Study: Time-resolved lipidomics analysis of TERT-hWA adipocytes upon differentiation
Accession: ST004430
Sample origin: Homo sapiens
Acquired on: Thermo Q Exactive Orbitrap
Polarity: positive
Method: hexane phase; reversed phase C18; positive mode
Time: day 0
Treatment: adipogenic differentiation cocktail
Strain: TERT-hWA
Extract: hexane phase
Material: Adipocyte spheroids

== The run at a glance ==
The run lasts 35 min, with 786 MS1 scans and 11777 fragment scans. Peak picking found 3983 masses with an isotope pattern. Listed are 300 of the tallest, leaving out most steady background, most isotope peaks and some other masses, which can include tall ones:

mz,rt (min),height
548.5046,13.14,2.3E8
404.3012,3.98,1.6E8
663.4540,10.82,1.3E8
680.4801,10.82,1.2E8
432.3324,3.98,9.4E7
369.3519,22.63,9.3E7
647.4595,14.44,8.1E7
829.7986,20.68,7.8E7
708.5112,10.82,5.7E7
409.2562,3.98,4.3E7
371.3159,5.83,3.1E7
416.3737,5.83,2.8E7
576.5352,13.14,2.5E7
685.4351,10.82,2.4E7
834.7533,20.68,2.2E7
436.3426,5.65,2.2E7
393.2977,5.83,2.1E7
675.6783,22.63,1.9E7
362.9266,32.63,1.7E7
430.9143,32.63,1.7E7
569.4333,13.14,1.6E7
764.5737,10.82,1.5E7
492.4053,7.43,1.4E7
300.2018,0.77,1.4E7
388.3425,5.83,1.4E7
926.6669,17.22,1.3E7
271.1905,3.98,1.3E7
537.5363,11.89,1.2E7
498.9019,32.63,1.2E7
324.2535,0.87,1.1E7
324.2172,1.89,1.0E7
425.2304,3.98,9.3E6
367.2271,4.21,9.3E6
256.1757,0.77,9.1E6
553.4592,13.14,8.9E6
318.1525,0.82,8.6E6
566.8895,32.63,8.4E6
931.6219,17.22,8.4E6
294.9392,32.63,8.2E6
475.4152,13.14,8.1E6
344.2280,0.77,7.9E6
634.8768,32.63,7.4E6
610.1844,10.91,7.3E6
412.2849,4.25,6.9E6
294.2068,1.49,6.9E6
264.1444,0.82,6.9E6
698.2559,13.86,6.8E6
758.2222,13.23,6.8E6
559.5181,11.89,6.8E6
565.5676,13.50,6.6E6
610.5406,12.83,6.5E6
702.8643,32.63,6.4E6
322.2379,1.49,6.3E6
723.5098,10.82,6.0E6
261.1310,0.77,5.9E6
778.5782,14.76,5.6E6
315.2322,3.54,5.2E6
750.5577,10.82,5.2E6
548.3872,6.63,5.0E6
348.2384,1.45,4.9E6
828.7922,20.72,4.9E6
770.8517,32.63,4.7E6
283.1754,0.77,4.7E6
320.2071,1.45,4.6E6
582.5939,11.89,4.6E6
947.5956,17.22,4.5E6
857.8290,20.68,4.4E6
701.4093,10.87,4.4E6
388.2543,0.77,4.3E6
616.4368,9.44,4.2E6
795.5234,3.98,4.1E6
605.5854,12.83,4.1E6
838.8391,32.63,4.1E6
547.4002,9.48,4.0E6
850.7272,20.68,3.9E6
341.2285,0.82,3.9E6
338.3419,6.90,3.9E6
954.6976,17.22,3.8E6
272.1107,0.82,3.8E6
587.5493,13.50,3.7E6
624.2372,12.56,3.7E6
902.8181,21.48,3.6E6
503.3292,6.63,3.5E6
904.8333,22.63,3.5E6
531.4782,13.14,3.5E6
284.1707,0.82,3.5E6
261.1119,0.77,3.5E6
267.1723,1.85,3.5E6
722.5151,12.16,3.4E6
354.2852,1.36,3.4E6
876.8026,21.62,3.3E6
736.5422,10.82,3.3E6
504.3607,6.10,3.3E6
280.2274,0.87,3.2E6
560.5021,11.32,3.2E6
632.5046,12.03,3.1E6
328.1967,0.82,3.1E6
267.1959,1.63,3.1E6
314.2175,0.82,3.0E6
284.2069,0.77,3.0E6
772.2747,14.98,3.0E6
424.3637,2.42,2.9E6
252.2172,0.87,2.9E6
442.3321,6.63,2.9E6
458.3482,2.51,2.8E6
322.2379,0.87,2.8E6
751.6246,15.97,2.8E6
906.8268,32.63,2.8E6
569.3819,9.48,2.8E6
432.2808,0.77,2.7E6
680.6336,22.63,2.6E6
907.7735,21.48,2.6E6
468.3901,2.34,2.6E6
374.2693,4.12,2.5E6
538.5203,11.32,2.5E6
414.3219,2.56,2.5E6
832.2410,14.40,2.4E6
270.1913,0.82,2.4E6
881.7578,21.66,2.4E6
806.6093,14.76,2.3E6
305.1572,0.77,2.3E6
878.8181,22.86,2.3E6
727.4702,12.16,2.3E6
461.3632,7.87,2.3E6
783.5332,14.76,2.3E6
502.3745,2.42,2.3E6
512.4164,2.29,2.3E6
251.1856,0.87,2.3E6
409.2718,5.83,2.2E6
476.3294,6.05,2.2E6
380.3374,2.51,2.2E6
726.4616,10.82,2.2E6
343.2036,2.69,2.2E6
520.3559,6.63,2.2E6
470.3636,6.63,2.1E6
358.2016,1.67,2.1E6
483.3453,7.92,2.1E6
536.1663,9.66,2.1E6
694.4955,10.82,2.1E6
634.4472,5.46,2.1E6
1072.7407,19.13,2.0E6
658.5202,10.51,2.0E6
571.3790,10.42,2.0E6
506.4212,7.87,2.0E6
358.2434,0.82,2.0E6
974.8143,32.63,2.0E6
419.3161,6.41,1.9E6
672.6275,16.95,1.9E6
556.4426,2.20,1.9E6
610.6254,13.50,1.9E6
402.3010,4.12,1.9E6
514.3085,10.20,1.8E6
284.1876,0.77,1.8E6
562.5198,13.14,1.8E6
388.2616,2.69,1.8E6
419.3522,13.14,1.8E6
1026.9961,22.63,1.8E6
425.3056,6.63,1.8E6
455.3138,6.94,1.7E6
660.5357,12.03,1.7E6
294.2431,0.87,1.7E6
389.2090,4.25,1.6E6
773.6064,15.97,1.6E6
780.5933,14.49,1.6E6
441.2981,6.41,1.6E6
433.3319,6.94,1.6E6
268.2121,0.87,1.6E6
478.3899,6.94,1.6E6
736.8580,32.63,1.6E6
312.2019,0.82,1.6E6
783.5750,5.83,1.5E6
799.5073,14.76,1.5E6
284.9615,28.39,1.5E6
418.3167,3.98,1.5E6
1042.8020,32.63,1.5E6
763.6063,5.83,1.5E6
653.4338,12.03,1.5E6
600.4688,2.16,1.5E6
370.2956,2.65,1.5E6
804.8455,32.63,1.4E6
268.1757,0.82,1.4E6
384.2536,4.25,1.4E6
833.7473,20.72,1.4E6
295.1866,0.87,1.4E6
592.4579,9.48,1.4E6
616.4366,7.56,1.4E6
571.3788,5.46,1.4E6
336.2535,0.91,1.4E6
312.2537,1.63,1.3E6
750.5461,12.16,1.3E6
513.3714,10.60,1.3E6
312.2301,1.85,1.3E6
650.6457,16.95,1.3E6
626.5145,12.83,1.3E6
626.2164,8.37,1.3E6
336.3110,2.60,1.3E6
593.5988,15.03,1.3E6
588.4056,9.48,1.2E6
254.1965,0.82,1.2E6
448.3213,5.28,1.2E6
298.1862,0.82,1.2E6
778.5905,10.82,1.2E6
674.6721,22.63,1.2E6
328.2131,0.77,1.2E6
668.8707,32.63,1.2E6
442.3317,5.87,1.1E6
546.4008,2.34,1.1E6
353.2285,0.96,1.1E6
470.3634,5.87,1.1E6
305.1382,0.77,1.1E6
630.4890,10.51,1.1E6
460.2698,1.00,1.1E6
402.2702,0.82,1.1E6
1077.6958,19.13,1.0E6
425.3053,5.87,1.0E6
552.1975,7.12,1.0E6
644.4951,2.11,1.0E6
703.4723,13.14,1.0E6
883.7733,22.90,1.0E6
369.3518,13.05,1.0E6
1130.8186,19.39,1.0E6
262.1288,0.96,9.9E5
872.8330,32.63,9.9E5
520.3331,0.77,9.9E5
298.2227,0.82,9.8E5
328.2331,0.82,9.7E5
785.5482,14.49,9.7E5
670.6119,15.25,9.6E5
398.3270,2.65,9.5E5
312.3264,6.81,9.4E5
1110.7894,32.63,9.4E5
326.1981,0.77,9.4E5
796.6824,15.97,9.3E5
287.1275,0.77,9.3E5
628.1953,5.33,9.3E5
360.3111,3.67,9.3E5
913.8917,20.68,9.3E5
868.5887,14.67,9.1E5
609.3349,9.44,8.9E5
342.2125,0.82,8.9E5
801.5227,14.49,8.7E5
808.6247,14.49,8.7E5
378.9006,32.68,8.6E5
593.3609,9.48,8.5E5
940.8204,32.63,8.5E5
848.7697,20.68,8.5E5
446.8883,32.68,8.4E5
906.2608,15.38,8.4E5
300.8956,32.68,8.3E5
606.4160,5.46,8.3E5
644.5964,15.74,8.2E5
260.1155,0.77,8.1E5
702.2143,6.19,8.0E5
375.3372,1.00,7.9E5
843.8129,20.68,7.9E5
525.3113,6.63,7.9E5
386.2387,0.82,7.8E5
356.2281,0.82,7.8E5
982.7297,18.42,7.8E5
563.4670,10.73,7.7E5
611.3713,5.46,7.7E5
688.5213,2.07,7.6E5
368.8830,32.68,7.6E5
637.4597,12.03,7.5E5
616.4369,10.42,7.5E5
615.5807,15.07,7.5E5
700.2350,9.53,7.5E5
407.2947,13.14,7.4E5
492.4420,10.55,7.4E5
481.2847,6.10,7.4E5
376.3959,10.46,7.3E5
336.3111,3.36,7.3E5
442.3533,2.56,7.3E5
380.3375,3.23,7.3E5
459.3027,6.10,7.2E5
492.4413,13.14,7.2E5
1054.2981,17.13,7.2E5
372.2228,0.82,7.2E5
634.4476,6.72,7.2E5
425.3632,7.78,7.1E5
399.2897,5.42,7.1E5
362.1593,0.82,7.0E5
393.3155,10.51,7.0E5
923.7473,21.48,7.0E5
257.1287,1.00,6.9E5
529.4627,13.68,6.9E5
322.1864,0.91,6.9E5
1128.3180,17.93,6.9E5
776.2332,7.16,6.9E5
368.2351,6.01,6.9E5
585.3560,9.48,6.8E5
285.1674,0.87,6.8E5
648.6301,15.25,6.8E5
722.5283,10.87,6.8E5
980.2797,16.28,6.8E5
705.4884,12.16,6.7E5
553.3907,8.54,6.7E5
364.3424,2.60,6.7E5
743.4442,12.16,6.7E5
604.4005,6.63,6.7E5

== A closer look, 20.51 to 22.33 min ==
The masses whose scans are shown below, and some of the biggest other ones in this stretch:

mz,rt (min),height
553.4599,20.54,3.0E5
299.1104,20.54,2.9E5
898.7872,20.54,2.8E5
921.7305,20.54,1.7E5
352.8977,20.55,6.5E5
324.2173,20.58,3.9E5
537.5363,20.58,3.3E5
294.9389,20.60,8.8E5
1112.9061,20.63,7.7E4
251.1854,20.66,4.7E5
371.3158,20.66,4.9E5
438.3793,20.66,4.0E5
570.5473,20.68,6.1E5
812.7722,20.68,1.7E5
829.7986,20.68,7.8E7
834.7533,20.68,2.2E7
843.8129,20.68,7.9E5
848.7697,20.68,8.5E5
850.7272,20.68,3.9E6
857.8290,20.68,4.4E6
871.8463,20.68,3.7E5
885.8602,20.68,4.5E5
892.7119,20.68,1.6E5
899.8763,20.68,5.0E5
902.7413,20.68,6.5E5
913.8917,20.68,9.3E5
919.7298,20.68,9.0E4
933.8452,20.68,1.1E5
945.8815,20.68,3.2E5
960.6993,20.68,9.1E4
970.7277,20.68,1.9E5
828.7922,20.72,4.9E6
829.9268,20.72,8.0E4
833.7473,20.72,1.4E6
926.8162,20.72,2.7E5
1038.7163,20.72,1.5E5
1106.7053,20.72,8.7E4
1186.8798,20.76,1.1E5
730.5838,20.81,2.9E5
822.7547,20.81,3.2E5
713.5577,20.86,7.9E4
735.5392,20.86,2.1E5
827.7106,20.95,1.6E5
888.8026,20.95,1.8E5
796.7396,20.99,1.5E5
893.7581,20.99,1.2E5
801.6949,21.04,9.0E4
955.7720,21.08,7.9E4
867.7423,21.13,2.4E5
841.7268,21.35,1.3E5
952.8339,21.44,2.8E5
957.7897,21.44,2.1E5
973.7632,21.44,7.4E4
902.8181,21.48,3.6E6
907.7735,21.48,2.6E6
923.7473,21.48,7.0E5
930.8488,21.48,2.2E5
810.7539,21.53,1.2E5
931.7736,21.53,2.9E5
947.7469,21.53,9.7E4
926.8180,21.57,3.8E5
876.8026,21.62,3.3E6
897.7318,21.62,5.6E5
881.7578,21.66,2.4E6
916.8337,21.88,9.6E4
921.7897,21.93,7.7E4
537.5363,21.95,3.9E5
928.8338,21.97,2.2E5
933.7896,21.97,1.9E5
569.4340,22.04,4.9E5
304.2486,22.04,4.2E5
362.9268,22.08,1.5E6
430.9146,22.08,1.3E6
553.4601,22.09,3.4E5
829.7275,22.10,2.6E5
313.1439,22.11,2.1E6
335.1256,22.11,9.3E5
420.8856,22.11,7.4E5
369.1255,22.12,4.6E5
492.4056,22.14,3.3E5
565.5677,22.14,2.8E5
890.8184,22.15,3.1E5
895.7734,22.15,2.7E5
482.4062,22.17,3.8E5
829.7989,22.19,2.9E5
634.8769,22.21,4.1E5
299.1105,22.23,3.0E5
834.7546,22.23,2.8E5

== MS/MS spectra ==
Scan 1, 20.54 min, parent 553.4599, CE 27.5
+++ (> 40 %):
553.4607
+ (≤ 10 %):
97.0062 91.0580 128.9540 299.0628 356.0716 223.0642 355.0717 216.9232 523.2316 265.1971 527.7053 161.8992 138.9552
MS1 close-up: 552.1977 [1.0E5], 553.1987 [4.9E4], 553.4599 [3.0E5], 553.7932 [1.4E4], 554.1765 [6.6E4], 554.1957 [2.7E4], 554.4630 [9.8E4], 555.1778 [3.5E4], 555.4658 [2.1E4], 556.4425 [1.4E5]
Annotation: Ion formula C35H62NaO3+; adduct and structure open. Another ion of the same compound would help confirm this.

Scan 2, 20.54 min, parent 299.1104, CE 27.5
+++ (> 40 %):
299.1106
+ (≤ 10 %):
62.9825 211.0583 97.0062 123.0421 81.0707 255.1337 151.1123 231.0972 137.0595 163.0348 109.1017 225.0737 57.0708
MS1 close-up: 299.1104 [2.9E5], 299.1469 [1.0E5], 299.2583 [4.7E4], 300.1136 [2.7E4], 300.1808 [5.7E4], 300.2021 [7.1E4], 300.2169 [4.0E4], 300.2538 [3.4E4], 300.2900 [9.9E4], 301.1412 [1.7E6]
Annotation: Tentative composition C12H20NaO7+. A better scan would help confirm this.

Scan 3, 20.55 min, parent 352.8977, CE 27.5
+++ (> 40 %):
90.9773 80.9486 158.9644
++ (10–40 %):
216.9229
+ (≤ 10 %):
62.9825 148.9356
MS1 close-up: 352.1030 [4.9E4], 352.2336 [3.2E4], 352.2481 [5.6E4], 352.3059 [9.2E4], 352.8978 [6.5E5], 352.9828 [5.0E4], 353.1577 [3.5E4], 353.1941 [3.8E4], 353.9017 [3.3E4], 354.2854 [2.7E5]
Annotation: Reads as inorganic or metal-containing ion.

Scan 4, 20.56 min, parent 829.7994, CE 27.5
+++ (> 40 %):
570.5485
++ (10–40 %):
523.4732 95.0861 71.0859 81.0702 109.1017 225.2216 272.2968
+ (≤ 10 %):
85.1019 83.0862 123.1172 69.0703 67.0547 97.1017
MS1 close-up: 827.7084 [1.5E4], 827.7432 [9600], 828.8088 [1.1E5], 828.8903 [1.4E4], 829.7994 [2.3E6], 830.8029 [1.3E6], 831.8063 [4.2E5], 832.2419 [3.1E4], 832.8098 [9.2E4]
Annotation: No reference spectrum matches. Formula: undetermined. Small ions: 123.1172 C9H15+, 109.1017 C8H13+, 97.1017 C7H13+, 95.0861 C7H11+, 85.1019 C6H13+, 81.0702 C6H9+, 71.0859 C5H11+, 69.0703 C5H9+, 67.0547 C5H7+.

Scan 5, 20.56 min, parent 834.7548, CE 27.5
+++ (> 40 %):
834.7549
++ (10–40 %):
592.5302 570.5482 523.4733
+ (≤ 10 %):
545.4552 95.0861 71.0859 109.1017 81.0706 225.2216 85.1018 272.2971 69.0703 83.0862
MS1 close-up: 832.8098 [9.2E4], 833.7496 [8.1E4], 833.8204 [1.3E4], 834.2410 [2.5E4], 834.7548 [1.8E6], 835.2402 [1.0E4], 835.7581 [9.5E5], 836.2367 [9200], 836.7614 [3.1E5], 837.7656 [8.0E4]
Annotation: Tentative composition C52H100NO6+.
Peak formulas, by exact mass:
834.7549: precursor
592.5302: C37H70NO4+
570.5482: C35H72NO4+
523.4733: C33H63O4+
225.2216: C15H29O+
109.1017: C8H13+
95.0861: C7H11+
85.1018: C6H13+
83.0862: C6H11+
81.0706: C6H9+
71.0859: C5H11+
69.0703: C5H9+

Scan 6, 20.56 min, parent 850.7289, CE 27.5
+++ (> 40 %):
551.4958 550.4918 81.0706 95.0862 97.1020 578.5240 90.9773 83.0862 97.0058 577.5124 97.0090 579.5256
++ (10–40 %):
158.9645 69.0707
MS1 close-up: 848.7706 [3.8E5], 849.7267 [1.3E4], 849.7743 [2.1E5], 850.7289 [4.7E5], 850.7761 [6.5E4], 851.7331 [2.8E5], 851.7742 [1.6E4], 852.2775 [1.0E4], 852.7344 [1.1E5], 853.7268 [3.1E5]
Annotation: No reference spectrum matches. Formula: undetermined. Small ions: 95.0862 C7H11+.

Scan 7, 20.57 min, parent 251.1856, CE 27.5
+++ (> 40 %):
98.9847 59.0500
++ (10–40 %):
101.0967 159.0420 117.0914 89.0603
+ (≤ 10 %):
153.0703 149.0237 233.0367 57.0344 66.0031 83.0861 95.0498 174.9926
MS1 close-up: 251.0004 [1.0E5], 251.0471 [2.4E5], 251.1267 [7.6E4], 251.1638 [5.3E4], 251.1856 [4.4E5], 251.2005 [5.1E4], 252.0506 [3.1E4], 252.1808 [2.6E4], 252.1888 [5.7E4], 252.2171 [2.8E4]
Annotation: Likely formula C12H26O5 ([M+H]+, ion C12H27O5+). The spectrum may be mixed.

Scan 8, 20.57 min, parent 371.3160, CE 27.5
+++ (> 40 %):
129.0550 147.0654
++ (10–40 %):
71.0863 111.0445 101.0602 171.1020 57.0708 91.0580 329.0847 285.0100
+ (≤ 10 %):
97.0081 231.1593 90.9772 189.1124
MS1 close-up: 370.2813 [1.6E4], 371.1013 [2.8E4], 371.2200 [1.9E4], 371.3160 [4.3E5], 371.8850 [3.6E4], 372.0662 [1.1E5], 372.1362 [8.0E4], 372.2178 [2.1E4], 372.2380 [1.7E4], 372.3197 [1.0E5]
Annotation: Tentatively Di(2-ethylhexyl) adipate, CCCCC(CC)COC(=O)CCCCC(=O)OCC(CC)CCCC (C22H42O4, [M+H]+). Class: Fatty Acyls.
Ranked candidates for C22H42O4 [M+H]+:
Di(2-ethylhexyl) adipate, CCCCC(CC)COC(=O)CCCCC(=O)OCC(CC)CCCC, p=67%
Dioctyl adipate, CCCCCCCCOC(=O)CCCCC(=O)OCCCCCCCC, p=8%
not listed, p=25%
Peak formulas, by exact mass:
231.1593: C12H23O4+
189.1124: C9H17O4+
171.1020: C9H15O3+
147.0654: C6H11O4+
129.0550: C6H9O3+
111.0445: C6H7O2+
101.0602: C5H9O2+
71.0863: C5H11+
57.0708: C4H9+

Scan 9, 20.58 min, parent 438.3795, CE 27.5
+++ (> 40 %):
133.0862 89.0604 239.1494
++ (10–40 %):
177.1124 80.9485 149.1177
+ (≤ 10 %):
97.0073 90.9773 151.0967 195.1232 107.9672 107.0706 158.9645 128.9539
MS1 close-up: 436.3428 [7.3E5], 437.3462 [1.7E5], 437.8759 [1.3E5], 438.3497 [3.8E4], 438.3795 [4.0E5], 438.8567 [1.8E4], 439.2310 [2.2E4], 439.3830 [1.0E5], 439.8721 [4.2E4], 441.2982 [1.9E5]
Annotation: Likely formula C23H48O6 ([M+NH4]+, ion C23H52NO6+). Class: Organooxygen compounds.
Ranked candidates for C23H48O6 [M+NH4]+:
2-[2-[2-[2-(2-tridecoxyethoxy)ethoxy]ethoxy]ethoxy]ethanol, CCCCCCCCCCCCCOCCOCCOCCOCCOCCO, p=13%
CCCCCCCCCCCC(C)OCCOCCOCCOCCOCCO (in silico), p=8%
CCCCCCCC(CCCCC)OCCOCCOCCOCCOCCO, p=3%
not listed, p=76%
Peak formulas, by exact mass:
239.1494: C10H23O6+
195.1232: C8H19O5+
151.0967: C6H15O4+
149.1177: C7H17O3+
107.0706: C4H11O3+

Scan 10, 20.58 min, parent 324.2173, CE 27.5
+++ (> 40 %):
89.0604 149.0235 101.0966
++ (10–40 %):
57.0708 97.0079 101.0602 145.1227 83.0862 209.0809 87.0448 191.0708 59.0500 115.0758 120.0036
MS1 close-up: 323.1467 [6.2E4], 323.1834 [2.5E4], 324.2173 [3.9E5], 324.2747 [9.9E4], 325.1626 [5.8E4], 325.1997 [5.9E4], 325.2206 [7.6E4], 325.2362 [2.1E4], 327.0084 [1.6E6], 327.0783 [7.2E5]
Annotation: Tentatively Dipentyl phthalate, CCCCCOC(=O)c1ccccc1C(=O)OCCCCC or a related isomer (C18H26O4, [M+NH4]+).
Peak formulas, by exact mass:
209.0809: C11H13O4+
149.0235: C8H5O3+
145.1227: C8H17O2+
115.0758: C6H11O2+
101.0966: C6H13O+
101.0602: C5H9O2+
87.0448: C4H7O2+
83.0862: C6H11+
59.0500: C3H7O+
57.0708: C4H9+

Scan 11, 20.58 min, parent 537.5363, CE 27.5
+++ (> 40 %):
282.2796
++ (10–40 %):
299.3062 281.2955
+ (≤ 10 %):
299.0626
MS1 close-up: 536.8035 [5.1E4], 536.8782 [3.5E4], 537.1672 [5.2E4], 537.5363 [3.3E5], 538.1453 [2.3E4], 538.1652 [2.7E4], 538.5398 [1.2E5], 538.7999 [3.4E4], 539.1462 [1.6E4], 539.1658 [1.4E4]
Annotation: Likely N-[2-(hexadecanoylamino)ethyl]hexadecanamide, CCCCCCCCCCCCCCCC(=O)NCCNC(=O)CCCCCCCCCCCCCCC or a close isomer (C34H68N2O2, [M+H]+). Class: Fatty Acyls.
Peak formulas, by exact mass:
299.3062: C18H39N2O+
282.2796: C18H36NO+
281.2955: C18H37N2+

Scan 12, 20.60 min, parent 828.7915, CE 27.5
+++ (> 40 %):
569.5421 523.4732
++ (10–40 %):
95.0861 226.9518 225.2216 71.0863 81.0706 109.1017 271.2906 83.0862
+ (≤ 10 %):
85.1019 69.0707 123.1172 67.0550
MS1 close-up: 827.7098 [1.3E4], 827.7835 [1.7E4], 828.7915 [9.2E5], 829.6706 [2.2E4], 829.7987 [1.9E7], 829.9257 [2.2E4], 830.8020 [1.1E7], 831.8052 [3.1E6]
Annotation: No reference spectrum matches. Formula: undetermined. Small ions: 123.1172 C9H15+, 109.1017 C8H13+, 95.0861 C7H11+, 85.1019 C6H13+, 83.0862 C6H11+.

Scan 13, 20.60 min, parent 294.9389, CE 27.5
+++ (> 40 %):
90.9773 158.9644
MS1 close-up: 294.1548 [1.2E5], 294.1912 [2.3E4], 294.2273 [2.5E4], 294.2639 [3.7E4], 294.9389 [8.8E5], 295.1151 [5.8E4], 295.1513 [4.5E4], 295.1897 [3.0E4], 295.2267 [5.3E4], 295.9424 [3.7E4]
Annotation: Reads as salt cluster ion.

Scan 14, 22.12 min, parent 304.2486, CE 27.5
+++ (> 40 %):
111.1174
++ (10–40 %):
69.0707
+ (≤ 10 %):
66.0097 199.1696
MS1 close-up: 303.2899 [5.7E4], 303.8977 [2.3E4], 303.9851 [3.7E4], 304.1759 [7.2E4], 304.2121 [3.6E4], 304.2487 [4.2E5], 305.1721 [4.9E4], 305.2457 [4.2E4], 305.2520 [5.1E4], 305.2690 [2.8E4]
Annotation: [M+NH4]+ of C16H30O4, probably 2,2,4-Trimethyl-1,3-pentadienol diisobutyrate, CC(C)C(=O)OCC(C)(C)C(OC(=O)C(C)C)C(C)C. Class: Carboxylic acids and derivatives.
Ranked candidates for C16H30O4 [M+NH4]+:
2,2,4-Trimethyl-1,3-pentadienol diisobutyrate, CC(C)C(=O)OCC(C)(C)C(OC(=O)C(C)C)C(C)C, p=87%
(3-butanoyloxy-2,2,4-trimethylpentyl) butanoate, CCCC(=O)OCC(C)(C)C(OC(=O)CCC)C(C)C, p=4%
not listed, p=9%
Peak formulas, by exact mass:
199.1696: C12H23O2+
111.1174: C8H15+
69.0707: C5H9+

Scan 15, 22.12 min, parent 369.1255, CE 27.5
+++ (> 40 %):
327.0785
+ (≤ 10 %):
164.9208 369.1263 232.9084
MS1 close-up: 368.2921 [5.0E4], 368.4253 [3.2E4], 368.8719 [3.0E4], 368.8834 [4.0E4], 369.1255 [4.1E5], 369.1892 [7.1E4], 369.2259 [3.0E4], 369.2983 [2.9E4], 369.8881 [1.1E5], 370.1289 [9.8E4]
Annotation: Tentatively 2-Isopropylphenyl diphenyl phosphate, CC(C)c1ccccc1OP(=O)(Oc1ccccc1)Oc1ccccc1 (C21H21O4P, [M+H]+). Class: Organic phosphoric acids and derivatives.
Ranked candidates for C21H21O4P [M+H]+:
2-Isopropylphenyl diphenyl phosphate, CC(C)c1ccccc1OP(=O)(Oc1ccccc1)Oc1ccccc1, p=57%
diphenyl (4-propan-2-ylphenyl) phosphate, CC(C)c1ccc(OP(=O)(Oc2ccccc2)Oc2ccccc2)cc1, p=16%
not listed, p=27%
Peak formulas, by exact mass:
369.1263: precursor
327.0785: C18H16O4P+ loss of C3H6

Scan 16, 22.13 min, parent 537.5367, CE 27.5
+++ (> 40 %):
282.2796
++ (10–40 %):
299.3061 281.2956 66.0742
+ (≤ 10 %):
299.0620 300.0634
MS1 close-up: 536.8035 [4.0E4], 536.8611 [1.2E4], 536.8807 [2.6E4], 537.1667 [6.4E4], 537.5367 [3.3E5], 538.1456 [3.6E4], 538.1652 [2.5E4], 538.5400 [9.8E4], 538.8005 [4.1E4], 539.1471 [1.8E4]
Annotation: Likely N-[2-(hexadecanoylamino)ethyl]hexadecanamide, CCCCCCCCCCCCCCCC(=O)NCCNC(=O)CCCCCCCCCCCCCCC or a close isomer (C34H68N2O2, [M+H]+). Class: Fatty Acyls.
Peak formulas, by exact mass:
299.3061: C18H39N2O+
282.2796: C18H36NO+
281.2956: C18H37N2+

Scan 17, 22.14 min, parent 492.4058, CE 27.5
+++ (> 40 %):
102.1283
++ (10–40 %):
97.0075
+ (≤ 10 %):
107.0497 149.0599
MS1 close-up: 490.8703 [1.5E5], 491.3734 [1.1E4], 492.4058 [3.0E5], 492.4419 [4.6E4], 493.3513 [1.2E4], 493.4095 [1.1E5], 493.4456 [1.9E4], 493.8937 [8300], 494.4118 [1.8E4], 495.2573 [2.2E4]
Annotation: Tentative composition C30H54NO4+.
Peak formulas, by exact mass:
149.0599: C9H9O2+
107.0497: C7H7O+

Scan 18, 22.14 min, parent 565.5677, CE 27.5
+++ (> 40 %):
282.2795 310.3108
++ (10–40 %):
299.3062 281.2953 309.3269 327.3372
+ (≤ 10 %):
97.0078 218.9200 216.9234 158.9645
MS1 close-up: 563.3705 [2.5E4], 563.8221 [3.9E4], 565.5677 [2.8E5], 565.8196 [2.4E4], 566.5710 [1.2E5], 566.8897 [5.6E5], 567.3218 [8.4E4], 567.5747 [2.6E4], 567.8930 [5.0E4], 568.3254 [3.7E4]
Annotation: Likely N-[2-(hexadecanoylamino)ethyl]octadecanamide, CCCCCCCCCCCCCCCCCC(=O)NCCNC(=O)CCCCCCCCCCCCCCC or a close isomer (C36H72N2O2, [M+H]+). Class: Fatty Acyls.
Peak formulas, by exact mass:
327.3372: C20H43N2O+
310.3108: C20H40NO+
309.3269: C20H41N2+
299.3062: C18H39N2O+
282.2795: C18H36NO+
281.2953: C18H37N2+

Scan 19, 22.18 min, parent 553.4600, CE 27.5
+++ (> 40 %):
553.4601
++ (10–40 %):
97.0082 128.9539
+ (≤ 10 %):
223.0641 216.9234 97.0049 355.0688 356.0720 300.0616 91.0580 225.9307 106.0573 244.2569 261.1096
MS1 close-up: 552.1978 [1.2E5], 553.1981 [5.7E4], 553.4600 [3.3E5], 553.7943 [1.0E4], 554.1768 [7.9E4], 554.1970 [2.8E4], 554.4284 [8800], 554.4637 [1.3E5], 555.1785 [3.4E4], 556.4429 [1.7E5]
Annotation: Ion formula C35H62NaO3+; adduct and structure open. Another ion of the same compound would help confirm this.

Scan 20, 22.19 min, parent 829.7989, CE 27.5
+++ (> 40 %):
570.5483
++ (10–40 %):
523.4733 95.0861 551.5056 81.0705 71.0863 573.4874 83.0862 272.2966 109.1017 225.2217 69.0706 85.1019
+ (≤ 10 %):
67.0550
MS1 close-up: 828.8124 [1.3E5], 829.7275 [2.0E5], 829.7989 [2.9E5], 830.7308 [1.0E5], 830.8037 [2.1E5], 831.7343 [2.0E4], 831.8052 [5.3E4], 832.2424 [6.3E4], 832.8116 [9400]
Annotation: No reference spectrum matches. Formula: undetermined. Small ions: 109.1017 C8H13+, 95.0861 C7H11+, 81.0705 C6H9+.

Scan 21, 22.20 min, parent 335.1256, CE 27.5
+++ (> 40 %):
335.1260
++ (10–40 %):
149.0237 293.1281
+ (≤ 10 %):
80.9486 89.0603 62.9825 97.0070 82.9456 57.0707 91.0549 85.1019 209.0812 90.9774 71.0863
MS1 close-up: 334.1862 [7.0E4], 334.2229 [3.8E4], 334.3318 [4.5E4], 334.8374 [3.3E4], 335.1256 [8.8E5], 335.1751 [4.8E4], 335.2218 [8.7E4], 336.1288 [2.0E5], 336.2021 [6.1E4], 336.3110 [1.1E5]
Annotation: Ion formula C19H20NaO4+; adduct and structure open. Another ion of the same compound would help confirm this.

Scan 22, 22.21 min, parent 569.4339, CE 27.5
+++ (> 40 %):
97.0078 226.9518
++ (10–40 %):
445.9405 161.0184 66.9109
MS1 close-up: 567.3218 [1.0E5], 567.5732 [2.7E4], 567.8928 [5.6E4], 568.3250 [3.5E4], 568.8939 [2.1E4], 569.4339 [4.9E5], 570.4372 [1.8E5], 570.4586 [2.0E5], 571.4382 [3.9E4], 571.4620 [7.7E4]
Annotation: Ion formula C35H62KO3+; adduct and structure open. Another ion of the same compound would help confirm this. Some main peaks are unassigned, so the spectrum may be mixed.

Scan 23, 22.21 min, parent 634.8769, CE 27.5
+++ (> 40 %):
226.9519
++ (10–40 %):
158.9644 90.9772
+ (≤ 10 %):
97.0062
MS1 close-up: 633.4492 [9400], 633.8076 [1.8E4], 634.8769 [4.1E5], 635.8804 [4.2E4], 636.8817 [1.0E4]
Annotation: Reads as salt cluster ion.

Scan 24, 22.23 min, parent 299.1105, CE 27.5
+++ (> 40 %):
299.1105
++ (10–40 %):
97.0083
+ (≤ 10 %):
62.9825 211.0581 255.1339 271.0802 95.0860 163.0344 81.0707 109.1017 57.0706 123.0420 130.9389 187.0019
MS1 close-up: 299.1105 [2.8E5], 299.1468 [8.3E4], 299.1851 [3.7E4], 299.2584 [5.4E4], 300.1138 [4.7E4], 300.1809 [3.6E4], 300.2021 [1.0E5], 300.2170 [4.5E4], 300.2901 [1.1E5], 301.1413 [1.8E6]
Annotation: Ion formula C12H20NaO7+; adduct and structure open. The spectrum may be mixed.

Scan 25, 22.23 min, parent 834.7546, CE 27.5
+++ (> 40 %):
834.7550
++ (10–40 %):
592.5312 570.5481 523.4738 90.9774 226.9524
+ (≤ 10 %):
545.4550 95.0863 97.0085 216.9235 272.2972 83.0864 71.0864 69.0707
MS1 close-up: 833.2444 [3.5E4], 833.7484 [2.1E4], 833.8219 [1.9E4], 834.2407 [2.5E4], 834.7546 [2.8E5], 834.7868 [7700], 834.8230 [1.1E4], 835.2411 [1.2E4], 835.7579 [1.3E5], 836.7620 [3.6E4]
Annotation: Tentative composition C52H100NO6+.
Peak formulas, by exact mass:
834.7550: precursor
592.5312: C37H70NO4+
570.5481: C35H72NO4+
523.4738: C33H63O4+
95.0863: C7H11+
83.0864: C6H11+
71.0864: C5H11+
69.0707: C5H9+

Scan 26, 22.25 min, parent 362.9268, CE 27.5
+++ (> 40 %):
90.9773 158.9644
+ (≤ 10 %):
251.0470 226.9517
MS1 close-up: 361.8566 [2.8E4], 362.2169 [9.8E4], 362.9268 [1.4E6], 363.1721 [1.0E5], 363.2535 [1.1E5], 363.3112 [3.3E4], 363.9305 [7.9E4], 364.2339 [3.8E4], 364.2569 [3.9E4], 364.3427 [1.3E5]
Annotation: Reads as salt cluster ion.

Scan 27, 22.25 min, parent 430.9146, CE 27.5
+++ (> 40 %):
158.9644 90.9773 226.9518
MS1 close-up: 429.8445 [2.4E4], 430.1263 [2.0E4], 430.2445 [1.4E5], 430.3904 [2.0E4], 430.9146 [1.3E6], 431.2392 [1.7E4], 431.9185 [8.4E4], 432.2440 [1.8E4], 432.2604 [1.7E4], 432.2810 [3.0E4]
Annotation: Reads as salt cluster ion.

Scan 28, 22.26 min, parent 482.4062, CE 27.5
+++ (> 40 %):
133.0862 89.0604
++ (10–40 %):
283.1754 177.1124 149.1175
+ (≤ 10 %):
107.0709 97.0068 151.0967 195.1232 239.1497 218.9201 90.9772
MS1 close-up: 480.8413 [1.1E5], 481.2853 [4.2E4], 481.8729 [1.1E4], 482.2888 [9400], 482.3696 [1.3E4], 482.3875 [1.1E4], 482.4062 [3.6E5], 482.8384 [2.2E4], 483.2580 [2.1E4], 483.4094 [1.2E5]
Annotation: Likely formula C25H52O7 ([M+NH4]+, ion C25H56NO7+). Class: Organooxygen compounds.
Ranked candidates for C25H52O7 [M+NH4]+:
CCCCCCCCCCCCCOCCOCCOCCOCCOCCOCCO, p=27%
CCCCCCCCCCCC(C)OCCOCCOCCOCCOCCOCCO (in silico), p=8%
not listed, p=65%
Peak formulas, by exact mass:
283.1754: C12H27O7+
239.1497: C10H23O6+
195.1232: C8H19O5+
151.0967: C6H15O4+
149.1175: C7H17O3+
107.0709: C4H11O3+

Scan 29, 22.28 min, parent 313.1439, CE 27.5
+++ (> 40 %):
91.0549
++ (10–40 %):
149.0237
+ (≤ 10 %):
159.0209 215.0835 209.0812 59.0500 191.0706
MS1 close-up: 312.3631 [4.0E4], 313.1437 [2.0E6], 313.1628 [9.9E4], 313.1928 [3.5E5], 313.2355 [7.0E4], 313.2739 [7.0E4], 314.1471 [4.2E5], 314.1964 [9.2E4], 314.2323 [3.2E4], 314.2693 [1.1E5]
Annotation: Likely Benzyl butyl phthalate, CCCCOC(=O)c1ccccc1C(=O)OCc1ccccc1 or a close isomer (C19H20O4, [M+H]+). Class: Benzene and substituted derivatives.
Peak formulas, by exact mass:
209.0812: C11H13O4+
191.0706: C11H11O3+
149.0237: C8H5O3+
91.0549: C7H7+
59.0500: C3H7O+

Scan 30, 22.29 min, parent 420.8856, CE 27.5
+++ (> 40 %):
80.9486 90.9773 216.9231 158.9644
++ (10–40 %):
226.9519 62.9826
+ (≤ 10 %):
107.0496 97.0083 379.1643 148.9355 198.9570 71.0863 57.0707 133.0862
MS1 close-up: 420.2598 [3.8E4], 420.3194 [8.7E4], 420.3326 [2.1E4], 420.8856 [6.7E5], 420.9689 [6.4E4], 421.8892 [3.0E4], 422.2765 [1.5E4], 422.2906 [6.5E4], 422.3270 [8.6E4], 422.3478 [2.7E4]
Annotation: Reads as inorganic or metal-containing ion.

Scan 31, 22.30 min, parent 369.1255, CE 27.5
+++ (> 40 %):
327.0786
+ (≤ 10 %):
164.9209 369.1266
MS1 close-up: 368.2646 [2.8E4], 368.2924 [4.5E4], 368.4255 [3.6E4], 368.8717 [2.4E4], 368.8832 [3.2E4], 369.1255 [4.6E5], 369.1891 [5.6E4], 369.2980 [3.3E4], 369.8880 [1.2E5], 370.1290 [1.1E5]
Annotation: Tentatively 2-Isopropylphenyl diphenyl phosphate, CC(C)c1ccccc1OP(=O)(Oc1ccccc1)Oc1ccccc1 (C21H21O4P, [M+H]+). Class: Organic phosphoric acids and derivatives.
Ranked candidates for C21H21O4P [M+H]+:
2-Isopropylphenyl diphenyl phosphate, CC(C)c1ccccc1OP(=O)(Oc1ccccc1)Oc1ccccc1, p=57%
diphenyl (4-propan-2-ylphenyl) phosphate, CC(C)c1ccc(OP(=O)(Oc2ccccc2)Oc2ccccc2)cc1, p=16%
not listed, p=27%
Peak formulas, by exact mass:
369.1266: precursor
327.0786: C18H16O4P+ loss of C3H6

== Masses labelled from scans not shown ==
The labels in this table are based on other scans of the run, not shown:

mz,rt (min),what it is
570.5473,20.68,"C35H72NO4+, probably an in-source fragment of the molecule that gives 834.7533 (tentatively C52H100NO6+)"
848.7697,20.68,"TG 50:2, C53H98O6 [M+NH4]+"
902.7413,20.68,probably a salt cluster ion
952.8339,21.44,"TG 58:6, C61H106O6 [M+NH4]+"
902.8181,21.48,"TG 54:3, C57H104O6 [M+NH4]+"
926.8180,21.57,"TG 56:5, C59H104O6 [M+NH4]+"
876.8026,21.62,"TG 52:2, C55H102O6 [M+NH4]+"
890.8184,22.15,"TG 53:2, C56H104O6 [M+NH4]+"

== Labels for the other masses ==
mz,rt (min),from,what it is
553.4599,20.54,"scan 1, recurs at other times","probably C35H62NaO3+ (perhaps background, or a peak's tail)"
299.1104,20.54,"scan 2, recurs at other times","tentatively C12H20NaO7+ (perhaps background, or a peak's tail)"
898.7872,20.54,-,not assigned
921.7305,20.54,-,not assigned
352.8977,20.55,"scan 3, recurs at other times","probably an inorganic or metal-containing ion (perhaps background, or a peak's tail)"
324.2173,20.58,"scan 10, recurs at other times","tentatively Dipentyl phthalate or an isomer, C18H26O4 [M+NH4]+, usually a lab contaminant (perhaps background, or a peak's tail)"
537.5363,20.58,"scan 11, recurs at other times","likely N-[2-(hexadecanoylamino)ethyl]hexadecanamide or an isomer, C34H68N2O2 [M+H]+, usually a lab contaminant (perhaps background, or a peak's tail)"
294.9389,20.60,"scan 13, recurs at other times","probably a salt cluster ion (perhaps background, or a peak's tail)"
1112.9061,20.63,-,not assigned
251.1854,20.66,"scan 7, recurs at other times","probably C12H26O5 [M+H]+ (the spectrum may be mixed) (perhaps background, or a peak's tail)"
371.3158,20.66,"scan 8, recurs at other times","tentatively Di(2-ethylhexyl) adipate, C22H42O4 [M+H]+, usually a lab contaminant (perhaps background, or a peak's tail)"
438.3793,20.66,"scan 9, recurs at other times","probably C23H48O6 [M+NH4]+ (perhaps background, or a peak's tail)"
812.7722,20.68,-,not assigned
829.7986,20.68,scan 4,not assigned
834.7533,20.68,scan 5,tentatively C52H100NO6+
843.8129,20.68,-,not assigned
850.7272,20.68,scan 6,not assigned
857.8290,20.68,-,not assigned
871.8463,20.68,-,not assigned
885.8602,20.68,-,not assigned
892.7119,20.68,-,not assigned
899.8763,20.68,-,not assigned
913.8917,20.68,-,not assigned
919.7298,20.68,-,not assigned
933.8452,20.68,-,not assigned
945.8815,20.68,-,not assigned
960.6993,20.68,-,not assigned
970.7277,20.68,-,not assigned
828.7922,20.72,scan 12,not assigned
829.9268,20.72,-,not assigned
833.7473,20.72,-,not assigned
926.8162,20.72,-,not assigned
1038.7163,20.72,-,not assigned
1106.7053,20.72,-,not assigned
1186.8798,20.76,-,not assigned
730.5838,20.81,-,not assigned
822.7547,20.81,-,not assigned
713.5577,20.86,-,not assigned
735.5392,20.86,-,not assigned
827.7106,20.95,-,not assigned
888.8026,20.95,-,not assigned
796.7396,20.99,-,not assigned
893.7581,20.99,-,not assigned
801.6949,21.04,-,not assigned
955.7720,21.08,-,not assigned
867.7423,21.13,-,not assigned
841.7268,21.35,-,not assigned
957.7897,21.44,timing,probably [M+Na]+ of the molecule that gives 952.8339 (TG 58:6)
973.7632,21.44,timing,probably [M+K]+ of the molecule that gives 952.8339 (TG 58:6)
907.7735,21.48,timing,probably [M+Na]+ of the molecule that gives 902.8181 (TG 54:3)
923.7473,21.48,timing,probably [M+K]+ of the molecule that gives 902.8181 (TG 54:3)
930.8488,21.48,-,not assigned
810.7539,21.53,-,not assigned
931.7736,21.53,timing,probably [M+Na]+ of the molecule that gives 926.8180 (TG 56:5)
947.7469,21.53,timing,probably [M+K]+ of the molecule that gives 926.8180 (TG 56:5)
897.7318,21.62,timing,probably [M+K]+ of the molecule that gives 876.8026 (TG 52:2)
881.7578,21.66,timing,probably [M+Na]+ of the molecule that gives 876.8026 (TG 52:2)
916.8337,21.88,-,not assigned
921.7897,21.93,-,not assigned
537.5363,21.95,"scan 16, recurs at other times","likely N-[2-(hexadecanoylamino)ethyl]hexadecanamide or an isomer, C34H68N2O2 [M+H]+, usually a lab contaminant (perhaps background, or a peak's tail)"
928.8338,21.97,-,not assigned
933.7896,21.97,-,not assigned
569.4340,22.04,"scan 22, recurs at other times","probably C35H62KO3+ (the spectrum may be mixed) (perhaps background, or a peak's tail)"
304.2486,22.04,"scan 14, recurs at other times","likely 2,2,4-Trimethyl-1,3-pentadienol diisobutyrate, C16H30O4 [M+NH4]+, usually a lab contaminant (perhaps background, or a peak's tail)"
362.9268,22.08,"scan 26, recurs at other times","probably a salt cluster ion (perhaps background, or a peak's tail)"
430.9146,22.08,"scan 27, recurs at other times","probably a salt cluster ion (perhaps background, or a peak's tail)"
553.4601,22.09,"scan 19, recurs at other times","probably C35H62NaO3+ (perhaps background, or a peak's tail)"
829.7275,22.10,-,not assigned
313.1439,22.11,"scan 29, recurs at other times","likely Benzyl butyl phthalate or an isomer, C19H20O4 [M+H]+, usually a lab contaminant (perhaps background, or a peak's tail)"
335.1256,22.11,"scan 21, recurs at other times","probably C19H20NaO4+ (perhaps background, or a peak's tail)"
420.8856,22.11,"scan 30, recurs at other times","probably an inorganic or metal-containing ion (perhaps background, or a peak's tail)"
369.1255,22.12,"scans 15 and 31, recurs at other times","tentatively 2-Isopropylphenyl diphenyl phosphate, C21H21O4P [M+H]+, usually a lab contaminant (perhaps background, or a peak's tail)"
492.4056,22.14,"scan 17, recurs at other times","tentatively C30H54NO4+ (perhaps background, or a peak's tail)"
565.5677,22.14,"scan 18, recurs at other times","likely N-[2-(hexadecanoylamino)ethyl]octadecanamide or an isomer, C36H72N2O2 [M+H]+, usually a lab contaminant (perhaps background, or a peak's tail)"
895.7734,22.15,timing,probably [M+Na]+ of the molecule that gives 890.8184 (TG 53:2)
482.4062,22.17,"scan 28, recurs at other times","probably C25H52O7 [M+NH4]+ (perhaps background, or a peak's tail)"
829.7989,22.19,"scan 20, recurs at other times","not assigned (perhaps background, or a peak's tail)"
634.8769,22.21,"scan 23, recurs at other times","probably a salt cluster ion (perhaps background, or a peak's tail)"
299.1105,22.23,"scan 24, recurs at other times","probably C12H20NaO7+ (the spectrum may be mixed) (perhaps background, or a peak's tail)"
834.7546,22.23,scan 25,tentatively C52H100NO6+

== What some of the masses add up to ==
- At 21.44 min, 3 masses probably come from one molecule, TG 58:6 (C61H106O6): 952.8339 [M+NH4]+, 957.7897 [M+Na]+ and 973.7632 [M+K]+.
- At 21.48 min, 3 masses probably come from one molecule, TG 54:3 (C57H104O6): 902.8181 [M+NH4]+, 907.7735 [M+Na]+ and 923.7473 [M+K]+.
- At 21.57 min, 3 masses probably come from one molecule, TG 56:5 (C59H104O6): 926.8180 [M+NH4]+, 931.7736 [M+Na]+ and 947.7469 [M+K]+.
- At 21.62 min, 3 masses probably come from one molecule, TG 52:2 (C55H102O6): 876.8026 [M+NH4]+, 881.7578 [M+Na]+ and 897.7318 [M+K]+.
- At 22.15 min, 2 masses probably come from one molecule, TG 53:2 (C56H104O6): 890.8184 [M+NH4]+ and 895.7734 [M+Na]+.